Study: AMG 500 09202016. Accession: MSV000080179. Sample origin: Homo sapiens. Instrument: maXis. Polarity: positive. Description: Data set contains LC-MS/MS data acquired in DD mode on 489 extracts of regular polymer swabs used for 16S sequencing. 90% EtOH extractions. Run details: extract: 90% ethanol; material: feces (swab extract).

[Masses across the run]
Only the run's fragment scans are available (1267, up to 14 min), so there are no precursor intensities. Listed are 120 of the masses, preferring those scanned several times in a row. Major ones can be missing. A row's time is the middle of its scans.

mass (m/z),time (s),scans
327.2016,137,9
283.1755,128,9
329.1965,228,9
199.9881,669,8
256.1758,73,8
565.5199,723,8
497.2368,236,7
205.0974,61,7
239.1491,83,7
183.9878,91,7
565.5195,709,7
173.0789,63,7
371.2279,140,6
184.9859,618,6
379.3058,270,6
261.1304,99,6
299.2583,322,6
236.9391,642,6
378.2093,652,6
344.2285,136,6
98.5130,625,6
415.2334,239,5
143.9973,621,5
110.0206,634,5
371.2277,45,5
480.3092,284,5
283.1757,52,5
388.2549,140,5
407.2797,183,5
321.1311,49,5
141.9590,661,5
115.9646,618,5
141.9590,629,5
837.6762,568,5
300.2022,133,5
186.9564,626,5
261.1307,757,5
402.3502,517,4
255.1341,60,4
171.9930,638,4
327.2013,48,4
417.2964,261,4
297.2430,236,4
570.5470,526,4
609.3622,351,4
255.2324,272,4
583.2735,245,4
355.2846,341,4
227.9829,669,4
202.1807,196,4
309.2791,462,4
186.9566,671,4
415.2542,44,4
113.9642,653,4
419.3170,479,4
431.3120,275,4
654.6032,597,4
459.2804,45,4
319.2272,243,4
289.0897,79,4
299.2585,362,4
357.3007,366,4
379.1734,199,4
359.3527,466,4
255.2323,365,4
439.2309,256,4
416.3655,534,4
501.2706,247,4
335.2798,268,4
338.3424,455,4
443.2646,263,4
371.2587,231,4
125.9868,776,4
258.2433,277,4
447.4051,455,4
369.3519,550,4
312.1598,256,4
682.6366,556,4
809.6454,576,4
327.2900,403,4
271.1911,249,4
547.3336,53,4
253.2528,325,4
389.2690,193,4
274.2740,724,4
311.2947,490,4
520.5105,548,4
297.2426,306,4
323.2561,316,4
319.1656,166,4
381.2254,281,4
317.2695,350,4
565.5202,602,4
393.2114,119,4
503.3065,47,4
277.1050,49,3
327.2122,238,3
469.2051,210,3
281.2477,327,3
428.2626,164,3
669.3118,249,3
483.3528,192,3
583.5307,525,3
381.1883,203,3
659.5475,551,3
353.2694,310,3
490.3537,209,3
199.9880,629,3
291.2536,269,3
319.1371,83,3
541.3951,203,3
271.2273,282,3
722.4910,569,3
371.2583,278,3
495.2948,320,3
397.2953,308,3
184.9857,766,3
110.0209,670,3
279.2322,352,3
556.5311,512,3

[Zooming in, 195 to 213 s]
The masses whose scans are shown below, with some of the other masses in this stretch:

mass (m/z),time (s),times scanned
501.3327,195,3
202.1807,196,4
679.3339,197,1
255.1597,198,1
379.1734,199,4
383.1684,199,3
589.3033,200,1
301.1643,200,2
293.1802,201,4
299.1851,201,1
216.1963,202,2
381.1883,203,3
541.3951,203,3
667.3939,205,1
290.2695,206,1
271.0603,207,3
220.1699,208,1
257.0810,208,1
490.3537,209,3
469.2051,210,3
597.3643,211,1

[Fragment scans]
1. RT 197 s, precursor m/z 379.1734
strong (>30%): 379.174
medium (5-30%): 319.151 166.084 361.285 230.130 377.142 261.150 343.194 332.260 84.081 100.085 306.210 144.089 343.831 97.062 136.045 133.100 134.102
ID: Low-mass fragments fit 84.081 C5H10N+.

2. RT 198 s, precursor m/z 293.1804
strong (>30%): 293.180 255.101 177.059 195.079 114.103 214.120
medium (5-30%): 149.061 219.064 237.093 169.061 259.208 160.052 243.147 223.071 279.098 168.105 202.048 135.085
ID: Low-mass fragments fit 114.103 C5H12N3+.

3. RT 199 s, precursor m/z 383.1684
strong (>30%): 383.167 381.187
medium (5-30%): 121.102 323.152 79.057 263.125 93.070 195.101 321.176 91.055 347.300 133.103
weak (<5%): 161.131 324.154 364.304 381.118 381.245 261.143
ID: Best ion formula, uncertain: C17H28NaO8+.

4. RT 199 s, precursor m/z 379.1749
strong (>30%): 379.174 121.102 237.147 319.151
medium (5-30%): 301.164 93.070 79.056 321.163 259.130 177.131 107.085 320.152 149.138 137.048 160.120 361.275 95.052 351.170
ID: Best ion formula, uncertain: C20H27O7+.

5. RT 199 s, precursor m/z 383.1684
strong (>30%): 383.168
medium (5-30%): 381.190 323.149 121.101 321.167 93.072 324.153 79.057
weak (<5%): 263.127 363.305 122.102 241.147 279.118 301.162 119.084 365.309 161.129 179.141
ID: C17H28NaO8+; most likely C17H28O8 as [M+Na]+. No structure assigned. (p = 0.93). Class: Carboxylic acids and derivatives. This scan alone may not settle the call.
Assigned peaks: m/z 121.101 C9H13+; m/z 179.141 C10H20NaO+; m/z 263.127 C13H20NaO4+; m/z 301.162 C13H26NaO6+ (C4H2O2 lost); m/z 321.167 C16H26NaO5+ (CH2O3 lost); m/z 383.168 C17H28NaO8+ precursor
Candidates for C17H28O8 [M+Na]+, with the chance of each: 0.23 4,6,8-triacetyloxynonan-2-yl acetate, CC(=O)OC(C)CC(CC(CC(C)OC(C)=O)OC(C)=O)OC(C)=O; 0.21 [5-acetyloxy-3,3-bis(2-acetyloxyethyl)pentyl] acetate, CC(=O)OCCC(CCOC(C)=O)(CCOC(C)=O)CCOC(C)=O; 0.07 [(2R,3R,4R,5S)-3,4,5-triacetyloxynonan-2-yl] acetate, CCCCC(OC(C)=O)C(OC(C)=O)C(OC(C)=O)C(C)OC(C)=O; 0.49 not listed

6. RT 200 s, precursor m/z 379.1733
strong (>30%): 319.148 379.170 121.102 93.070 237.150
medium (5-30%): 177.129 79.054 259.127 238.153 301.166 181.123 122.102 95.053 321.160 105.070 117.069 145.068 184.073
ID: Low-mass fragments fit 121.102 C9H13+, 105.070 C8H9+, 93.070 C7H9+, 79.054 C6H7+.

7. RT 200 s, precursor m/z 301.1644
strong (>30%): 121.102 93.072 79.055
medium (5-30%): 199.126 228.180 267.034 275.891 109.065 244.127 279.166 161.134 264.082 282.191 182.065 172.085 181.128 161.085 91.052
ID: Best ion formula, uncertain: C15H25O6+. (p = 0.83).
Assigned peaks: m/z 79.055 C6H7+; m/z 109.065 C7H9O+; m/z 121.102 C9H13+; m/z 161.134 C12H17+

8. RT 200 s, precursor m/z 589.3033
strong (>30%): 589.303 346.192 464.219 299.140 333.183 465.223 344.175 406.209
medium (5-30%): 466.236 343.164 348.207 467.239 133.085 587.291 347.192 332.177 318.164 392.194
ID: C33H41N4O6+; most likely C33H40N4O6 as [M+H]+. No structure assigned. (p = 0.91). Class: Tetrapyrroles and derivatives.
Assigned peaks: m/z 299.140 C17H19N2O3+; m/z 332.177 C21H22N3O+; m/z 333.183 C18H25N2O4+; m/z 344.175 C22H22N3O+; m/z 346.192 C22H24N3O+; m/z 348.207 C22H26N3O+; m/z 392.194 C20H28N2O6+•; m/z 406.209 C21H30N2O6+•; m/z 464.219 C26H30N3O5+; m/z 589.303 C33H41N4O6+ precursor
Candidates for C33H40N4O6 [M+H]+, with the chance of each: 0.12 CC=C1C(=CC2=NC(=Cc3[nH]c(CC4NC(=O)C(CC)=C4C)c(C)c3CCC(=O)O)C(CCC(=O)O)=C2C)NC(=O)C1C (in silico); 0.88 not listed

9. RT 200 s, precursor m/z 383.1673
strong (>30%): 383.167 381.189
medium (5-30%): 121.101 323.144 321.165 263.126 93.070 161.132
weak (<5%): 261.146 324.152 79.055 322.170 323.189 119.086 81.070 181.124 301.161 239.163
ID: Composition C17H28NaO8+; not identified further. This scan alone may not settle the call.

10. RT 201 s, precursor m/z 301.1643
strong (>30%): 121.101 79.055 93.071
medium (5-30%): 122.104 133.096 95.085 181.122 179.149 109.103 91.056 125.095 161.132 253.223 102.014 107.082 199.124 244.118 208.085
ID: Best ion formula, uncertain: C15H25O6+.

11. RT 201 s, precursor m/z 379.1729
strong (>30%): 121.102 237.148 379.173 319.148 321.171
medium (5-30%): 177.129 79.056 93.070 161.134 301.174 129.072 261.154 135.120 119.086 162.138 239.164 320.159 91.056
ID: Best ion formula, uncertain: C18H28NaO7+. (p = 0.55).
Assigned peaks: m/z 93.070 C7H9+; m/z 119.086 C9H11+; m/z 121.102 C9H13+; m/z 161.134 C12H17+; m/z 237.148 C14H21O3+; m/z 239.164 C14H23O3+; m/z 321.171 C18H25O5+; m/z 379.173 C18H28NaO7+ precursor

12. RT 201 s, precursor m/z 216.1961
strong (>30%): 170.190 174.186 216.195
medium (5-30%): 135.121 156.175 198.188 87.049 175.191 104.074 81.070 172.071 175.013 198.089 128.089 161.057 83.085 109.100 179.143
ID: Neutral losses: C2H2O to 174.186, CH2O2 to 170.190, C2H4O2 to 156.175. Low-mass fragments fit 174.186 C10H24NO+, 156.175 C10H22N+, 83.085 C6H11+.

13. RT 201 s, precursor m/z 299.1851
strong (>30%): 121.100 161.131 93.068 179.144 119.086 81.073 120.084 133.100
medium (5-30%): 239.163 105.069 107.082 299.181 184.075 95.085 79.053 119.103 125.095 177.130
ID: Best ion formula, uncertain: C16H27O5+. Some main peaks are unassigned, so the spectrum may be mixed.

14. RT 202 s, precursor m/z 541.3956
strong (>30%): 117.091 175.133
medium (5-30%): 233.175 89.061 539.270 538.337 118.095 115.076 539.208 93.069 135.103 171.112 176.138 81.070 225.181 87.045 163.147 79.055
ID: Likely PPG (9), CC(O)COC(C)COC(C)COC(C)COC(C)COC(C)COC(C)COC(C)COC(C)CO (C27H56O10, [M+H]+). (p = 0.85). Class: Organooxygen compounds.
Assigned peaks: m/z 79.055 C6H7+; m/z 81.070 C6H9+; m/z 87.045 C4H7O2+; m/z 89.061 C4H9O2+ from *COC(C)CO; m/z 93.069 C7H9+; m/z 115.076 C6H11O2+; m/z 117.091 C6H13O2+; m/z 175.133 C9H19O3+; m/z 233.175 C12H25O4+
Candidates for C27H56O10 [M+H]+, with the chance of each: 0.85 PPG (9), CC(O)COC(C)COC(C)COC(C)COC(C)COC(C)COC(C)COC(C)COC(C)CO; 0.15 not listed

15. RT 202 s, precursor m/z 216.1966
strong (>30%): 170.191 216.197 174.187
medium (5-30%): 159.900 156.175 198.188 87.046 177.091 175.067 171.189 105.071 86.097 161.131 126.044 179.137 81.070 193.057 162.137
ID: Best ion formula, uncertain: C12H26NO2+.

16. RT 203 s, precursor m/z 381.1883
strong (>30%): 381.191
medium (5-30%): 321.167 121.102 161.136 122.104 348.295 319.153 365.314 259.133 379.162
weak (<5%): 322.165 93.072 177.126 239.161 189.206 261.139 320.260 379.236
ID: Neutral losses: C2H4O2 to 321.167. Low-mass fragments fit 121.102 C9H13+.

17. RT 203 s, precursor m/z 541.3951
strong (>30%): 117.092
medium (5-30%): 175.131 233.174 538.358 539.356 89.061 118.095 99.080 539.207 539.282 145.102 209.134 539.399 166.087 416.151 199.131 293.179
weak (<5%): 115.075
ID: Likely PPG (9), CC(O)COC(C)COC(C)COC(C)COC(C)COC(C)COC(C)COC(C)COC(C)CO (C27H56O10, [M+H]+). (p = 0.85). Class: Organooxygen compounds.
Assigned peaks: m/z 89.061 C4H9O2+ from *COC(C)CO; m/z 99.080 C6H11O+; m/z 115.075 C6H11O2+; m/z 117.092 C6H13O2+; m/z 145.102 C11H13+; m/z 209.134 C16H17+
Candidates for C27H56O10 [M+H]+, with the chance of each: 0.85 PPG (9), CC(O)COC(C)COC(C)COC(C)COC(C)COC(C)COC(C)COC(C)COC(C)CO; 0.15 not listed

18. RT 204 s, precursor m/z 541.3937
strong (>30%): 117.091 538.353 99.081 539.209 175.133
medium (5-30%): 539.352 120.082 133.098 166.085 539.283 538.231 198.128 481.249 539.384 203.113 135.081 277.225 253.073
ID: Low-mass fragments fit 135.081 C9H11O+, 133.098 C5H13N2O2+, 99.081 C6H11O+.

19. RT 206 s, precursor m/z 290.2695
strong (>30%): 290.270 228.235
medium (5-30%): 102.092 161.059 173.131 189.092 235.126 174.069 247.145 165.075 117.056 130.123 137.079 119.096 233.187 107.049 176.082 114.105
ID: Best ion formula, uncertain: C16H36NO3+. This scan alone may not settle the call.

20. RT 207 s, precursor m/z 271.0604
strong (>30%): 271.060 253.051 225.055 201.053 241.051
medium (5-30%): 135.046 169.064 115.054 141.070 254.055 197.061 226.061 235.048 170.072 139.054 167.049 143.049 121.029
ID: Composition C15H11O5+; not identified further. (p = 1.00).
Assigned peaks: m/z 115.054 C9H7+; m/z 121.029 C7H5O2+; m/z 139.054 C11H7+; m/z 141.070 C11H9+; m/z 143.049 C10H7O+; m/z 167.049 C12H7O+; m/z 197.061 C13H9O2+ (C2H2O3 lost); m/z 225.055 C14H9O3+ (CH2O2 lost); m/z 241.051 C14H9O4+ (CH2O lost); m/z 253.051 C15H9O4+ (H2O lost); m/z 271.060 C15H11O5+ precursor
Candidates for C15H10O5 [M+H]+, with the chance of each: 0.10 2'-Hydroxydaidzein, O=c1c(-c2ccc(O)cc2O)coc2cc(O)ccc12; 0.03 O=C1c2cc(CO)ccc2C(=O)c2c(O)cc(O)cc21 (in silico); 0.87 not listed

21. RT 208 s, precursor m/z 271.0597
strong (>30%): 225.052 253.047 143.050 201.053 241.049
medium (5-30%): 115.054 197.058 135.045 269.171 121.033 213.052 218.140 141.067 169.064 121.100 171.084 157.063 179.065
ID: Composition C15H11O5+; not identified further.

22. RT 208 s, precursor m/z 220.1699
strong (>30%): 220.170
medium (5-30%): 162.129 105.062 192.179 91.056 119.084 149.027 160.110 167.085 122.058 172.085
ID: Tentatively CC(=O)CC(C)NC(C)Cc1ccccc1 (C14H21NO, [M+H]+).

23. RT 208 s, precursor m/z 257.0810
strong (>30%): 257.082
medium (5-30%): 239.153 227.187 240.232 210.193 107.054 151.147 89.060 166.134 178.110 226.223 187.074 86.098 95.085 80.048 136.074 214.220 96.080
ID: Low-mass fragments fit 96.080 C6H10N+, 89.060 C4H9O2+.

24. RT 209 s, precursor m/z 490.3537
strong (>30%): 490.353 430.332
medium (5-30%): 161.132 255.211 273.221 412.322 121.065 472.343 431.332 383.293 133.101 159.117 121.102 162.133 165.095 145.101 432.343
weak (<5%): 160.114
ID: Composition C29H48NO5+; not identified further. (p = 1.00). Class: Steroids and steroid derivatives.
Assigned peaks: m/z 121.065 C8H9O+; m/z 121.102 C9H13+; m/z 133.101 C10H13+; m/z 145.101 C11H13+; m/z 159.117 C12H15+; m/z 161.132 C12H17+; m/z 255.211 C19H27+; m/z 273.221 C19H29O+; m/z 412.322 C27H42NO2+ (C2H6O3 lost); m/z 430.332 C27H44NO3+ (C2H4O2 lost); m/z 472.343 C29H46NO4+ (H2O lost); m/z 490.353 C29H48NO5+ precursor

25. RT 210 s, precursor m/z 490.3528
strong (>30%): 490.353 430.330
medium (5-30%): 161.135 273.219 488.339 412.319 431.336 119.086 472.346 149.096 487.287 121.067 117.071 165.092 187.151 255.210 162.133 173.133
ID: Best ion formula, uncertain: C29H48NO5+.

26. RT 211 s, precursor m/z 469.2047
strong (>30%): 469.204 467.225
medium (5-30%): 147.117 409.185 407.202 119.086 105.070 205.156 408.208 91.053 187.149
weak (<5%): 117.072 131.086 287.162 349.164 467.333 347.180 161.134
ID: Best ion formula, uncertain: C21H34NaO10+. Another ion of the same compound would help confirm this.

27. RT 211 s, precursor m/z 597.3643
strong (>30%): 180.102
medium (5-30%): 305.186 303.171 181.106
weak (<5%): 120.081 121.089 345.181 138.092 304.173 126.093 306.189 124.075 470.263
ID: Tentatively Stercobilinogen, CCC1C(=O)NC(Cc2[nH]c(Cc3[nH]c(CC4NC(=O)C(C)C4CC)c(C)c3CCC(=O)O)c(CCC(=O)O)c2C)C1C (C33H48N4O6, [M+H]+). (p = 0.54). Class: Tetrapyrroles and derivatives.
Assigned peaks: m/z 180.102 C10H14NO2+; m/z 303.171 C17H23N2O3+; m/z 305.186 C17H25N2O3+
Candidates for C33H48N4O6 [M+H]+, with the chance of each: 0.54 Stercobilinogen, CCC1C(=O)NC(Cc2[nH]c(Cc3[nH]c(CC4NC(=O)C(C)C4CC)c(C)c3CCC(=O)O)c(CCC(=O)O)c2C)C1C; 0.46 not listed

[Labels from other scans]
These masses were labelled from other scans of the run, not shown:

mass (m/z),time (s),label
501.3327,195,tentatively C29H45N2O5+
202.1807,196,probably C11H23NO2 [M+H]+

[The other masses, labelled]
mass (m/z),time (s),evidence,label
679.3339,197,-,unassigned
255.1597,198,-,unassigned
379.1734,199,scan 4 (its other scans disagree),tentatively C20H27O7+
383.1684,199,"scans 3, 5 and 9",probably C17H28O8 [M+Na]+
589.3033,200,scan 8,probably C33H40N4O6 [M+H]+
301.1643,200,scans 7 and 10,tentatively C15H25O6+
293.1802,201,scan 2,unassigned
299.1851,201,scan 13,tentatively C16H27O5+ (the spectrum may be mixed)
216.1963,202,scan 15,tentatively C12H26NO2+
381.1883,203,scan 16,unassigned
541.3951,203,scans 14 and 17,"likely PPG (9), C27H56O10 [M+H]+, usually a lab contaminant"
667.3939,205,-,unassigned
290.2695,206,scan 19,tentatively C16H36NO3+
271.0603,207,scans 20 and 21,C15H11O5+
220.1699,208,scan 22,"tentatively CC(=O)CC(C)NC(C)Cc1ccccc1, C14H21NO [M+H]+"
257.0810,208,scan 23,unassigned
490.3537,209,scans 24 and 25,C29H48NO5+
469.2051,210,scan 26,tentatively C21H34NaO10+
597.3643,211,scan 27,"tentatively Stercobilinogen, C33H48N4O6 [M+H]+"